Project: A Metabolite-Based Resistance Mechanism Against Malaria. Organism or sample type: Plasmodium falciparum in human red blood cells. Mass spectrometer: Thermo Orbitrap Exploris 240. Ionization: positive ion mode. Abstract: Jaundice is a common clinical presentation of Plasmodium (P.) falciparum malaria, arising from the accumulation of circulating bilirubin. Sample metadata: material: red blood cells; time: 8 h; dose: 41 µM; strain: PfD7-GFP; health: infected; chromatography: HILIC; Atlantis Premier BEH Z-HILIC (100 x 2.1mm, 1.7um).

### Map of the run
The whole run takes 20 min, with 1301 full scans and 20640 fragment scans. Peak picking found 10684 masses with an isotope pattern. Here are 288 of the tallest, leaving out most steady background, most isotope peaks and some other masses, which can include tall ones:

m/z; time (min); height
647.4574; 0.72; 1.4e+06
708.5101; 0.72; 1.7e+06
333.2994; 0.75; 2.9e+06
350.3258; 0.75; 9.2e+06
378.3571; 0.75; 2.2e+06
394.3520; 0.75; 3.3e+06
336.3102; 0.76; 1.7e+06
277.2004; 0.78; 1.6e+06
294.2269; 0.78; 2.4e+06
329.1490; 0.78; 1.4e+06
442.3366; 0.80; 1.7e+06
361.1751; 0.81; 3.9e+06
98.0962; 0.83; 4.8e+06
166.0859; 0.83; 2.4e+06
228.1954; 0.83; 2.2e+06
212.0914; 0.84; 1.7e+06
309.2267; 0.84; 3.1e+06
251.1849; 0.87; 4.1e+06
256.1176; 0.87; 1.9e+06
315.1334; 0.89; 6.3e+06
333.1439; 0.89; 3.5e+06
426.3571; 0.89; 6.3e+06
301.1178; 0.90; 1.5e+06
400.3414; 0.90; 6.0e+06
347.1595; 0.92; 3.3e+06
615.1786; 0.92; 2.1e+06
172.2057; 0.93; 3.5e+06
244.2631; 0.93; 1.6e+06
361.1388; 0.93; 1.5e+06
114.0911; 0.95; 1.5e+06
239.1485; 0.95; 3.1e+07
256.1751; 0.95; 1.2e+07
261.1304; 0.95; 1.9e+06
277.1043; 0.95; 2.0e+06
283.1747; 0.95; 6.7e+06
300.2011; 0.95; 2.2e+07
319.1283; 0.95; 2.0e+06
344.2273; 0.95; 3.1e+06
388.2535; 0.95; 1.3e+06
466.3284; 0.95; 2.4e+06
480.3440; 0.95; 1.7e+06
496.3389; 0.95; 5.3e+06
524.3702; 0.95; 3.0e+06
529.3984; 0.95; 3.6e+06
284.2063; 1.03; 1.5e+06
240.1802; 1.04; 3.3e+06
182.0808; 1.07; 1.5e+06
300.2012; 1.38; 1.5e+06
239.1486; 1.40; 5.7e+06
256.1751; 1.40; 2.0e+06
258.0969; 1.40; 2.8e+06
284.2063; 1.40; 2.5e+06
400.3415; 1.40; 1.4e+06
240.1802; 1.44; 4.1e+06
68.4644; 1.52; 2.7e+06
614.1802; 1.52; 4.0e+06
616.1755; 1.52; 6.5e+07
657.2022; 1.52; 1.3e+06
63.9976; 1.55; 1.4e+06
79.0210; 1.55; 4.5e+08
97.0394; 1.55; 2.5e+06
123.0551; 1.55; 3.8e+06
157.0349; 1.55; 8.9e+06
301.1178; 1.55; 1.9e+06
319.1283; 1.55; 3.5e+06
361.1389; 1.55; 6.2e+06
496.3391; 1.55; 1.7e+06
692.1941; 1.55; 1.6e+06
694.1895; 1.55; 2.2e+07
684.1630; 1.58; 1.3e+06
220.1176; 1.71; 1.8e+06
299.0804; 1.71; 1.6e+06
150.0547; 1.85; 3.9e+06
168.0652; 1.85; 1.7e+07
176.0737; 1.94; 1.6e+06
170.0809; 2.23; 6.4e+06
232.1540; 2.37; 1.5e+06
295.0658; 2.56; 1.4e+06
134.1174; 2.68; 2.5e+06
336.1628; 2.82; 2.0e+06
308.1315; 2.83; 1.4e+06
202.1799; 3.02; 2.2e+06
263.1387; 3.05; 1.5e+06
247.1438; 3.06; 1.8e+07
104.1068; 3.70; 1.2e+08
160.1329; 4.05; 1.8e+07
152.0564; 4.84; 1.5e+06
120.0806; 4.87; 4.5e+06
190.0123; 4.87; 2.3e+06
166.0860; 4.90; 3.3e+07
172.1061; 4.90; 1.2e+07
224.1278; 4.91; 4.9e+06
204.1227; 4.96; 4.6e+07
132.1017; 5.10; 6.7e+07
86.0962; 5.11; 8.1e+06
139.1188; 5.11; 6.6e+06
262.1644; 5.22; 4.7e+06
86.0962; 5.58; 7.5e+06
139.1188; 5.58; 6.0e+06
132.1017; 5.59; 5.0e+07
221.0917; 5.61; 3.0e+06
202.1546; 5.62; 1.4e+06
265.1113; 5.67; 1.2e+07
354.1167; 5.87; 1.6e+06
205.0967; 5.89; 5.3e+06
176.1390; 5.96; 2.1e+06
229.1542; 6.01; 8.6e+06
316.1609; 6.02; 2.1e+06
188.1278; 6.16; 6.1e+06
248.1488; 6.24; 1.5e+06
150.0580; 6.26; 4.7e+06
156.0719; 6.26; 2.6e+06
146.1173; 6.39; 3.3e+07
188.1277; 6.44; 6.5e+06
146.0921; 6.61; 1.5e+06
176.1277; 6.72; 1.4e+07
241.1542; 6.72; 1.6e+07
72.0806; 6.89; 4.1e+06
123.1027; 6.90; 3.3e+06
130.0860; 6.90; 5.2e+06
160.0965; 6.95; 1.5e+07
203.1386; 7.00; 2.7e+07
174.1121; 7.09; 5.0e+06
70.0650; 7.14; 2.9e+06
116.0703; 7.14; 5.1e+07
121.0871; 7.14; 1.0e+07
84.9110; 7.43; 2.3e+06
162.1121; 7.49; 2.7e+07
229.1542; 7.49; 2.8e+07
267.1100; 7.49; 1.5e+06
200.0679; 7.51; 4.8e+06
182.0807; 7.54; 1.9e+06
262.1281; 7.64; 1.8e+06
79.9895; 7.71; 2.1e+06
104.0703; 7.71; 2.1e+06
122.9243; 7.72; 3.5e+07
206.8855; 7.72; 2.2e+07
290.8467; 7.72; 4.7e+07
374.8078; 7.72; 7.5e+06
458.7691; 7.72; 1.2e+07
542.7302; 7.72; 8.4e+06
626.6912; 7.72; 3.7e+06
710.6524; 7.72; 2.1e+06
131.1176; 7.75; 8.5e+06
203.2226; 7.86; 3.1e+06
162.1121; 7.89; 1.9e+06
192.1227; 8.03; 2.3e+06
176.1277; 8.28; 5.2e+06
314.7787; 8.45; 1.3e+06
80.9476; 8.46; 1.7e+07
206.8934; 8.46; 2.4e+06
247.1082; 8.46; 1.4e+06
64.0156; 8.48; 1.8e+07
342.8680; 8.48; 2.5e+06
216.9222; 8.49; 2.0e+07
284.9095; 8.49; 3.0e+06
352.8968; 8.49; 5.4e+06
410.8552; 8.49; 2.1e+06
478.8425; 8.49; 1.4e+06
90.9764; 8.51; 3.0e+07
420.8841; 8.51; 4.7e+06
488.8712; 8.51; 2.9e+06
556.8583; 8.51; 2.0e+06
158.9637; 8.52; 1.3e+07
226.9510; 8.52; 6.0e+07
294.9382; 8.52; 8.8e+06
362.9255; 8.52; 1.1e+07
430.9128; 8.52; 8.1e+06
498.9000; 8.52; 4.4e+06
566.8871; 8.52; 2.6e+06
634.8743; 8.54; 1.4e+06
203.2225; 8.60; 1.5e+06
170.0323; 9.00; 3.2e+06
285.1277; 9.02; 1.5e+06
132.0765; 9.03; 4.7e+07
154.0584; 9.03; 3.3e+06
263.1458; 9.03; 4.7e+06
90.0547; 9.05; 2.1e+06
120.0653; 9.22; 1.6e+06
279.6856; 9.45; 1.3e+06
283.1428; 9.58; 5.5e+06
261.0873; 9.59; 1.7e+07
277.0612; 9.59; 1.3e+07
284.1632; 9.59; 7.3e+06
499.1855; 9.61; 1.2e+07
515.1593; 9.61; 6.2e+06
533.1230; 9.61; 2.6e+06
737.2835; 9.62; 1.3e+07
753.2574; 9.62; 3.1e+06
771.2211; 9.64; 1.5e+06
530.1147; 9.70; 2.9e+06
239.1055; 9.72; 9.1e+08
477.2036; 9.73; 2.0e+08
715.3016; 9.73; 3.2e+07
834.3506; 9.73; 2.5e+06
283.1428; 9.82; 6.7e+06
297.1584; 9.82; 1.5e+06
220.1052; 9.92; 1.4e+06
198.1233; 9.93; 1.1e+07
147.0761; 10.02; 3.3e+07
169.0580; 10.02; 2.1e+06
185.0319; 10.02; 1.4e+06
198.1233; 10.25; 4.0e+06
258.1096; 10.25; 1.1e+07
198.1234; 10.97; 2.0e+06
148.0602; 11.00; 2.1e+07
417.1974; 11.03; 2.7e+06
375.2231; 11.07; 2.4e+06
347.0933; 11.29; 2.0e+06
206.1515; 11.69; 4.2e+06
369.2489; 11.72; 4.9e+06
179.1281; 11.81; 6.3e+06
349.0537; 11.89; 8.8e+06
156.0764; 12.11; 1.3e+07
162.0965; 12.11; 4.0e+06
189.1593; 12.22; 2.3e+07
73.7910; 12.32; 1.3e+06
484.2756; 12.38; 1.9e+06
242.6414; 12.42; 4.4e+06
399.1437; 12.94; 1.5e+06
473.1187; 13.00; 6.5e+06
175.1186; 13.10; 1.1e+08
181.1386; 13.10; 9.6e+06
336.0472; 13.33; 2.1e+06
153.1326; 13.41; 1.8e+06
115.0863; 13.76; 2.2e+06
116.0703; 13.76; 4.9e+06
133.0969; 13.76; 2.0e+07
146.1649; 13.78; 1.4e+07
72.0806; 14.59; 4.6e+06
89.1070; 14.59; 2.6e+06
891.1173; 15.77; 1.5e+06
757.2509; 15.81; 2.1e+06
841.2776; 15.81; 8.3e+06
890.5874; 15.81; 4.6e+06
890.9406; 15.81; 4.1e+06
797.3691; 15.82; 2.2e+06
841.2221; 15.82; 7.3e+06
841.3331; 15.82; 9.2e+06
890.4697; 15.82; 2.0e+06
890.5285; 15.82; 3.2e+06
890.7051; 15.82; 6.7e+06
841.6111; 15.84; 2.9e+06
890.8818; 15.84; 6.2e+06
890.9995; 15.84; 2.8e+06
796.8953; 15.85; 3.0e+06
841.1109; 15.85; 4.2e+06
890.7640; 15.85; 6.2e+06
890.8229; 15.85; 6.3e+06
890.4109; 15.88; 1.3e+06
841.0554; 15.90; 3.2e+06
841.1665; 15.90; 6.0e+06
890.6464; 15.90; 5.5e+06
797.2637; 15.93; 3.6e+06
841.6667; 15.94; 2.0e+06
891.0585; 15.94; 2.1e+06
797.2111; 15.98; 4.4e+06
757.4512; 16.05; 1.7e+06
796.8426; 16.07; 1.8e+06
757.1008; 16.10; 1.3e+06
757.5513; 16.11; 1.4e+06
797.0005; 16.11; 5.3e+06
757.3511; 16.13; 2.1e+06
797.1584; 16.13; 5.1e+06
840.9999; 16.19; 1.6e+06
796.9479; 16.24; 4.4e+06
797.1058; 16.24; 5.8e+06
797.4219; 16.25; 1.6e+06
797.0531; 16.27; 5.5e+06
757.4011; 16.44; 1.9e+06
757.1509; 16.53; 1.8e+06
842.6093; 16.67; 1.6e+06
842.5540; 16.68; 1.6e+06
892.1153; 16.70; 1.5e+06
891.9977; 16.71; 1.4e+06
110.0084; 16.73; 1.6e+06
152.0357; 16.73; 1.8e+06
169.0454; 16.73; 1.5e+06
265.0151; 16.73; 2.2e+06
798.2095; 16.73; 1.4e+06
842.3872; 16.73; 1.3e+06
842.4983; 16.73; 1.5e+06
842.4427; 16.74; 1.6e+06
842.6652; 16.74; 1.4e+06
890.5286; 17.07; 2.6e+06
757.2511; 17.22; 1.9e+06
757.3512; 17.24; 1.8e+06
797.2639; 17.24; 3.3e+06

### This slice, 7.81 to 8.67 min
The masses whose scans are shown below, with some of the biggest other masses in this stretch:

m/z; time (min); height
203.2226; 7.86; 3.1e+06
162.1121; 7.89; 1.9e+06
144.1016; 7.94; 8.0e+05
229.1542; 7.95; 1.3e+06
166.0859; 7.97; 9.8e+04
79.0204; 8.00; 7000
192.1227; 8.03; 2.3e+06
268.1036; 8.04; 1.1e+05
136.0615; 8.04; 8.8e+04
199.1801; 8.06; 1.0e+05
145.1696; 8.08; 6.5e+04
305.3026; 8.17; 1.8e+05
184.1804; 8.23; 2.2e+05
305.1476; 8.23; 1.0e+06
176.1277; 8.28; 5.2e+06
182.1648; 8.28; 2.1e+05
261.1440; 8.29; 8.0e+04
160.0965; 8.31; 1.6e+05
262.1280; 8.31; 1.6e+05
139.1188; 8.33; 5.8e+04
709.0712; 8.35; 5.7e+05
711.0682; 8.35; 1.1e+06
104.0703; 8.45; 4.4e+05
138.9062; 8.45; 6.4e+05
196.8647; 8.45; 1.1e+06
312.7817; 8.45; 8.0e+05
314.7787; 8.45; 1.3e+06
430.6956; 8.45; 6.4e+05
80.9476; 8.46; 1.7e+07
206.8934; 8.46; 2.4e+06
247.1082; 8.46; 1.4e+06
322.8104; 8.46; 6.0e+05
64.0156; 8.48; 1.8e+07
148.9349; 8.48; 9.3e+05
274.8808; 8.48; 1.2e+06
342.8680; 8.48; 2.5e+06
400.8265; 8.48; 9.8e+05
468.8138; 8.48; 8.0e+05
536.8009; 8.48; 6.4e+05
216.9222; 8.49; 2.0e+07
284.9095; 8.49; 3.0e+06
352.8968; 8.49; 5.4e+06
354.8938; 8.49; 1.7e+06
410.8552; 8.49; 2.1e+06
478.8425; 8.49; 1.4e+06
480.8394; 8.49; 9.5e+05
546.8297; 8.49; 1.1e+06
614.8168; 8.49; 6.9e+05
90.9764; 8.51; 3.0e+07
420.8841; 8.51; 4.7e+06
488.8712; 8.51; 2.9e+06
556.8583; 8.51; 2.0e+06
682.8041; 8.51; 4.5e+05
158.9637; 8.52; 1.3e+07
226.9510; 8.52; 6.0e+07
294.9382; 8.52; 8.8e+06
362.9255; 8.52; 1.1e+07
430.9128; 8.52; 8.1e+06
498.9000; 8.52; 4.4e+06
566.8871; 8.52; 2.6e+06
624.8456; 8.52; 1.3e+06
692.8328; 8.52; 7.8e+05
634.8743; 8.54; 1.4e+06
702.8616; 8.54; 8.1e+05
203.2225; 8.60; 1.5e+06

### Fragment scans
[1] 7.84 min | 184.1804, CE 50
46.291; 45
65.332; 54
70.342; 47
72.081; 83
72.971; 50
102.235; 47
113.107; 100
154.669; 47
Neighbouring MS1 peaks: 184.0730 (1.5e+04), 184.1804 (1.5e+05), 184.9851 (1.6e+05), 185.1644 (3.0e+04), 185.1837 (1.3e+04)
C10H22N3+; most likely C10H21N3 as [M+H]+. No structure assigned. Some main peaks are unassigned, so the spectrum may be mixed.

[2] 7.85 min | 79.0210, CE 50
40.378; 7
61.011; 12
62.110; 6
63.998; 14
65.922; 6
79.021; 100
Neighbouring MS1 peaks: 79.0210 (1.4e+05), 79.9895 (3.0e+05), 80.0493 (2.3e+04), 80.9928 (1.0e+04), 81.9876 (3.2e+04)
C2H7OS+; most likely C2H6OS as [M+H]+. No structure assigned.
Candidates for C2H6OS [M+H]+, with the chance of each: Dimethyl sulfoxide, C[S+](C)[O-] (0.37); 1-sulfanylethanol, CC(O)S (0.10); 2-Mercaptoethanol, OCCS (0.06); none of these (0.47)
Peak assignments: 79.021 = C2H7OS+ (precursor); 61.011 = C2H5S+ (loss of H2O)

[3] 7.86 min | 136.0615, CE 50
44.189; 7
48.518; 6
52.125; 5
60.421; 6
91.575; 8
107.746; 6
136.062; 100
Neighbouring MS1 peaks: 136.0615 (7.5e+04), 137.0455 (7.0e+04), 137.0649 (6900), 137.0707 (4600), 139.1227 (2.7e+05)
The ion is C5H6N5+. This scan alone may not settle the call.

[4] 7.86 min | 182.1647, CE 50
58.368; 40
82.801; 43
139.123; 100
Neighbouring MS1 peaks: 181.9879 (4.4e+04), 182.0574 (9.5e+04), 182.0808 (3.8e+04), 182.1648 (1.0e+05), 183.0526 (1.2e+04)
The ion is C10H20N3+. This scan alone may not settle the call. The spectrum may be mixed.
Peak assignments: 139.123 = C8H15N2+ (loss of C2H5N)

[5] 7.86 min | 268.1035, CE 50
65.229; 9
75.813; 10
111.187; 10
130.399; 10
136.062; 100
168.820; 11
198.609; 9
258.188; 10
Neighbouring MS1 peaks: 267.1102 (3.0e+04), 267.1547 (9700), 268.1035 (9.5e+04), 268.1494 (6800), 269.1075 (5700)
The ion is C10H14N5O4+.
Candidates for C10H13N5O4 [M+H]+, with the chance of each: 2-(hydroxymethyl)-5-(2-imino-1H-purin-9-yl)oxolane-3,4-diol, N=c1nc2c(c[nH]1)ncn2C1OC(CO)C(O)C1O (0.15); Adenosine, Nc1ncnc2c1ncn2C1OC(CO)C(O)C1O (0.05); 2-(6-aminopurin-9-yl)oxane-3,4,5-triol, Nc1ncnc2c1ncn2C1OCC(O)C(O)C1O (0.04); none of these (0.76)
Peak assignments: 136.062 = C5H6N5+

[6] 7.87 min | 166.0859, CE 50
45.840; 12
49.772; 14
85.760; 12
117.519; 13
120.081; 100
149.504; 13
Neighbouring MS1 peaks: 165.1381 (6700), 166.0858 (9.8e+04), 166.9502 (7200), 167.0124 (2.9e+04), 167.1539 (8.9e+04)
C9H12NO2+; most likely C9H11NO2 as [M+H]+. No structure assigned. This scan alone may not settle the call.
Candidates for C9H11NO2 [M+H]+, with the chance of each: Phenylalanine, NC(Cc1ccccc1)C(=O)O (0.13); none of these (0.87)
Peak assignments: 120.081 = C8H10N+ (loss of CH2O2)

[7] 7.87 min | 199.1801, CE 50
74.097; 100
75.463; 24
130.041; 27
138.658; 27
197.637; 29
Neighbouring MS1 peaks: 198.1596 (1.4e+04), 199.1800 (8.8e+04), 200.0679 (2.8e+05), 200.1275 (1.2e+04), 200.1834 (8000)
The ion is C11H23N2O+. This scan alone may not settle the call. Some main peaks are unassigned, so the spectrum may be mixed.

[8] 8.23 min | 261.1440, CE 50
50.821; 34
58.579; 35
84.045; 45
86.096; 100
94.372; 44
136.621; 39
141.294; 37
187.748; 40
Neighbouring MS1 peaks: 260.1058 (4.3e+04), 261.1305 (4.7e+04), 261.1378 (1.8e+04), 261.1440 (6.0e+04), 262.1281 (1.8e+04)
The ion is C11H21N2O5+. This scan alone may not settle the call. The spectrum may be mixed.

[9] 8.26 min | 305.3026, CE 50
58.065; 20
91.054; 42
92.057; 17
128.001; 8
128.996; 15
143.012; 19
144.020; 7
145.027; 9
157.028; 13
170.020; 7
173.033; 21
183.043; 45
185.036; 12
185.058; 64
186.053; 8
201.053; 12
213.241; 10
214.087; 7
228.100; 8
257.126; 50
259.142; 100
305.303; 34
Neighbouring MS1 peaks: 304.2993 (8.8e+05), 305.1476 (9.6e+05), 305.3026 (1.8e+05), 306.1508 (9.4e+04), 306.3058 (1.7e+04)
The ion is C21H38N+. The selected precursor is its M+1 isotope peak. The spectrum may be mixed.

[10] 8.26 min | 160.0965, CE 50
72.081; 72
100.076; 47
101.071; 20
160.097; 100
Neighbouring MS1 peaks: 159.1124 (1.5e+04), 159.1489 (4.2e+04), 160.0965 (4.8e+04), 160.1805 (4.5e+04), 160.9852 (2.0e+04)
The ion is C7H14NO3+.
Peak assignments: 160.097 = C7H14NO3+ (precursor); 100.076 = C5H10NO+ (loss of C2H4O2); 72.081 = C4H10N+ (loss of C3H4O3)

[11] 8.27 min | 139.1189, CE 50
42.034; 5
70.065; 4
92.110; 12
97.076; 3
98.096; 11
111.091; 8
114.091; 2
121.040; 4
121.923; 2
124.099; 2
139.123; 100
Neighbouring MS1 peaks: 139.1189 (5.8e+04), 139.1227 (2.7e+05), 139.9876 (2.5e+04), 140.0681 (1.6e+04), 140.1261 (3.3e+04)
No annotation. The spectrum may be mixed.

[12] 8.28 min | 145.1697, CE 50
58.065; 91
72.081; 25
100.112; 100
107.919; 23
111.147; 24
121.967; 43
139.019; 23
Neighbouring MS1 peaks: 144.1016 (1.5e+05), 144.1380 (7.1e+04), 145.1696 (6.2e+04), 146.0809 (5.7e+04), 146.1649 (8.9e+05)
C8H21N2+; most likely C8H20N2 as [M+H]+. No structure assigned. Class: Organonitrogen compounds.
Candidates for C8H20N2 [M+H]+, with the chance of each: 1-N,1-N,3-N,3-N-tetramethylbutane-1,3-diamine, CC(CCN(C)C)N(C)C (0.12); 1-N,3-N-diethylbutane-1,3-diamine, CCNCCC(C)NCC (0.03); none of these (0.85)
Peak assignments: 100.112 = C6H14N+ (loss of C2H7N); 72.081 = C4H10N+ (loss of C4H11N); 58.065 = C3H8N+ (loss of C5H13N)

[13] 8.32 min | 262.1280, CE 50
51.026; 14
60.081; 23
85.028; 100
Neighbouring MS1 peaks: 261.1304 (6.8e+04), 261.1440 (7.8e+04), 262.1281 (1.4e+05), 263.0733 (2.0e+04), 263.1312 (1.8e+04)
The ion is C11H20NO6+.
Peak assignments: 85.028 = C4H5O2+; 60.081 = C3H10N+

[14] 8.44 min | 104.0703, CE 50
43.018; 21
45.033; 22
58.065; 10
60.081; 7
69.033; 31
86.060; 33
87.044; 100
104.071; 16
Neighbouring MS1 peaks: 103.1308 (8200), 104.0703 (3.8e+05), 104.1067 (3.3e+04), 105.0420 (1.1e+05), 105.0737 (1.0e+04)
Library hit: gamma-Aminobutyric acid; C4H9NO2; [M+H]+; NCCCC(=O)O. No standard was run, so an isomer is possible.
Peak assignments: 104.071 = C4H10NO2+ (precursor); 87.044 = C4H7O2+ (loss of NH3); 86.060 = C4H8NO+ (loss of H2O); 69.033 = C4H5O+ (loss of H2O + NH3); 58.065 = C3H8N+ (loss of CH2O2); 45.033 = C2H5O+ (loss of C2H5NO); 43.018 = C2H3O+ (loss of C2H7NO)

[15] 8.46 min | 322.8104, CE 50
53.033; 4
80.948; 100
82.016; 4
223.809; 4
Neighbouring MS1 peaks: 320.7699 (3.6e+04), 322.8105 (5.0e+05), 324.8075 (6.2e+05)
Reads as inorganic or metal-containing ion.

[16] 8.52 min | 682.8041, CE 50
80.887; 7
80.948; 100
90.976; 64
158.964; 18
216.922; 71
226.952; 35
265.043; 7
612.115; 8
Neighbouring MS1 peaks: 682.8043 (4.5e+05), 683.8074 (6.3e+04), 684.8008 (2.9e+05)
Reads as inorganic or metal-containing ion.

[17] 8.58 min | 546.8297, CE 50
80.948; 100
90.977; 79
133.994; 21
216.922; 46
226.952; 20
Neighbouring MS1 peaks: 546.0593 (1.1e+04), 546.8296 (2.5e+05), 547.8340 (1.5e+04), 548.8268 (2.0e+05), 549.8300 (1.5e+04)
Reads as inorganic or metal-containing ion.

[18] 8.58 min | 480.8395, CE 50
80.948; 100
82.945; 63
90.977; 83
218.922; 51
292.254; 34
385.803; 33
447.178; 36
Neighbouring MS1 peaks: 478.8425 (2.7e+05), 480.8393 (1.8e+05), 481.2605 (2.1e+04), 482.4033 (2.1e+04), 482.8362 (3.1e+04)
Reads as inorganic or metal-containing ion.

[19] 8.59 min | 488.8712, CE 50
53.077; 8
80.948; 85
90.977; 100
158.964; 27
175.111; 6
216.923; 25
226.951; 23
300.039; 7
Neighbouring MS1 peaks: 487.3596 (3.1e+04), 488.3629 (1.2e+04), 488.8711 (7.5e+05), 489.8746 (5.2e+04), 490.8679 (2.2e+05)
Reads as inorganic or metal-containing ion.

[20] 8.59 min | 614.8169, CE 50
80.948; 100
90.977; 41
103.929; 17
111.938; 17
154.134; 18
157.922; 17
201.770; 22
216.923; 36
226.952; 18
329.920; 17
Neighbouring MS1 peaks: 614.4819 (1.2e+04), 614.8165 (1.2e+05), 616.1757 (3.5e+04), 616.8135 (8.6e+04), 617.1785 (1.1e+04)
Reads as inorganic or metal-containing ion.

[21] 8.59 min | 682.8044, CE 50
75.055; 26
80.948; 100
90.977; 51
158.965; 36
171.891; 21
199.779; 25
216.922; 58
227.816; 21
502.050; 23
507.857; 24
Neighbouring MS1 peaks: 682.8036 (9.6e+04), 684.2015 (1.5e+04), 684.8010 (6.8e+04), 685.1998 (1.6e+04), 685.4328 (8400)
Reads as inorganic or metal-containing ion.

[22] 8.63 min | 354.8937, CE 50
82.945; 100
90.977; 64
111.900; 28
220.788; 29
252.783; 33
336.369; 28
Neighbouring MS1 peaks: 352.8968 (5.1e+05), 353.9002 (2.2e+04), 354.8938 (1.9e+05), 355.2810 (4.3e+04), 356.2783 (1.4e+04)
Reads as inorganic or metal-containing ion.

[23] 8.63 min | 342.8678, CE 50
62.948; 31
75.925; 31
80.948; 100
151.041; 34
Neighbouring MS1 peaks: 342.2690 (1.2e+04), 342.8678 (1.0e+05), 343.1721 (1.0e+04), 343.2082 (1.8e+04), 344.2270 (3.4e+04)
Reads as inorganic or metal-containing ion.

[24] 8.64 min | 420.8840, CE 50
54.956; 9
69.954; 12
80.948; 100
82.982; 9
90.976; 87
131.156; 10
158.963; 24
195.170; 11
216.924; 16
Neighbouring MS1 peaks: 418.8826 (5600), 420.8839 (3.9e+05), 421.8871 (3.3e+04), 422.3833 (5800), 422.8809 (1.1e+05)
Reads as inorganic or metal-containing ion.

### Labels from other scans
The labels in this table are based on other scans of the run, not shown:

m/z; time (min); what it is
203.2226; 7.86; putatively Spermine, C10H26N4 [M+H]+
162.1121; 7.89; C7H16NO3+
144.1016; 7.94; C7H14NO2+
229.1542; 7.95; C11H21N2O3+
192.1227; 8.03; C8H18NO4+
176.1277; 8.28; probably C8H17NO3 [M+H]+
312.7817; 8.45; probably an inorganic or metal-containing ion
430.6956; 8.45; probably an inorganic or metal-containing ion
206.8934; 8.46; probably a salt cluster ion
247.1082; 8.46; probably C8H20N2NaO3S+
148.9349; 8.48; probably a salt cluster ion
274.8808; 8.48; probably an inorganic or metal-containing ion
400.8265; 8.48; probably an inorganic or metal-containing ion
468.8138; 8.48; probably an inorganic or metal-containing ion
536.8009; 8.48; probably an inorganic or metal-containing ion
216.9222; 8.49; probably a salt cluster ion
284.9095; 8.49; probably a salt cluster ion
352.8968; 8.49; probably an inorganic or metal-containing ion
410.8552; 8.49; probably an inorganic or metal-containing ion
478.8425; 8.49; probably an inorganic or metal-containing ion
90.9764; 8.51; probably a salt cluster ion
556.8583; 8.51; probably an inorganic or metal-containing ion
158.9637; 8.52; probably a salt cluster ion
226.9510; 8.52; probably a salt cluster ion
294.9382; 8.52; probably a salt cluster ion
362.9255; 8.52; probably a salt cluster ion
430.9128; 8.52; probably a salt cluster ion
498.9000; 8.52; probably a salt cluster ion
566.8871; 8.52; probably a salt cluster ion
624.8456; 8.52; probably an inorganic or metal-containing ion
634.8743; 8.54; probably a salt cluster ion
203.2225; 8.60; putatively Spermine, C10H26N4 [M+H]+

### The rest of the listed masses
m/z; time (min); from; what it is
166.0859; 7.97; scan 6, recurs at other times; probably C9H11NO2 [M+H]+ (perhaps background, or a peak's tail)
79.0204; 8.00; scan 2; probably C2H6OS [M+H]+
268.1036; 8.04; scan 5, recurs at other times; C10H14N5O4+ (perhaps background, or a peak's tail)
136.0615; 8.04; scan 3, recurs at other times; probably C5H6N5+ (perhaps background, or a peak's tail)
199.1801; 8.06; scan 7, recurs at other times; probably C11H23N2O+ (the spectrum may be mixed) (perhaps background, or a peak's tail)
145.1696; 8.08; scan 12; probably C8H20N2 [M+H]+
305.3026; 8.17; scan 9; perhaps an isotope peak of C21H38N+
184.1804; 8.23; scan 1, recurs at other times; probably C10H21N3 [M+H]+ (the spectrum may be mixed) (perhaps background, or a peak's tail)
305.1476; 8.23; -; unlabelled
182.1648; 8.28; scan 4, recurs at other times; probably C10H20N3+ (the spectrum may be mixed) (perhaps background, or a peak's tail)
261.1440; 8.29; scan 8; probably C11H21N2O5+ (the spectrum may be mixed)
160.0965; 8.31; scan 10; C7H14NO3+
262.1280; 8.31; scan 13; C11H20NO6+
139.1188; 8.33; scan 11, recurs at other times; unlabelled (perhaps background, or a peak's tail)
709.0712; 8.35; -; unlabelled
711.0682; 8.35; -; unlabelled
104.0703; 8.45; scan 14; putatively gamma-Aminobutyric acid, C4H9NO2 [M+H]+
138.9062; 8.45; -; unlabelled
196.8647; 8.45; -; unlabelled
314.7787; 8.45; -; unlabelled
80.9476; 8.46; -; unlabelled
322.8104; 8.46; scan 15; probably an inorganic or metal-containing ion
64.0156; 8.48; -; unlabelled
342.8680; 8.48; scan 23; probably an inorganic or metal-containing ion
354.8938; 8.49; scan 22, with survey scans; probably an isotope peak of 352.8968
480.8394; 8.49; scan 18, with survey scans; probably an isotope peak of 478.8425
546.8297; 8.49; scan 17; probably an inorganic or metal-containing ion
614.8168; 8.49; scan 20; probably an inorganic or metal-containing ion
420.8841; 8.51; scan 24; probably an inorganic or metal-containing ion
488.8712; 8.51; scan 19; probably an inorganic or metal-containing ion
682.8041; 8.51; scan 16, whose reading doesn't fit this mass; unlabelled
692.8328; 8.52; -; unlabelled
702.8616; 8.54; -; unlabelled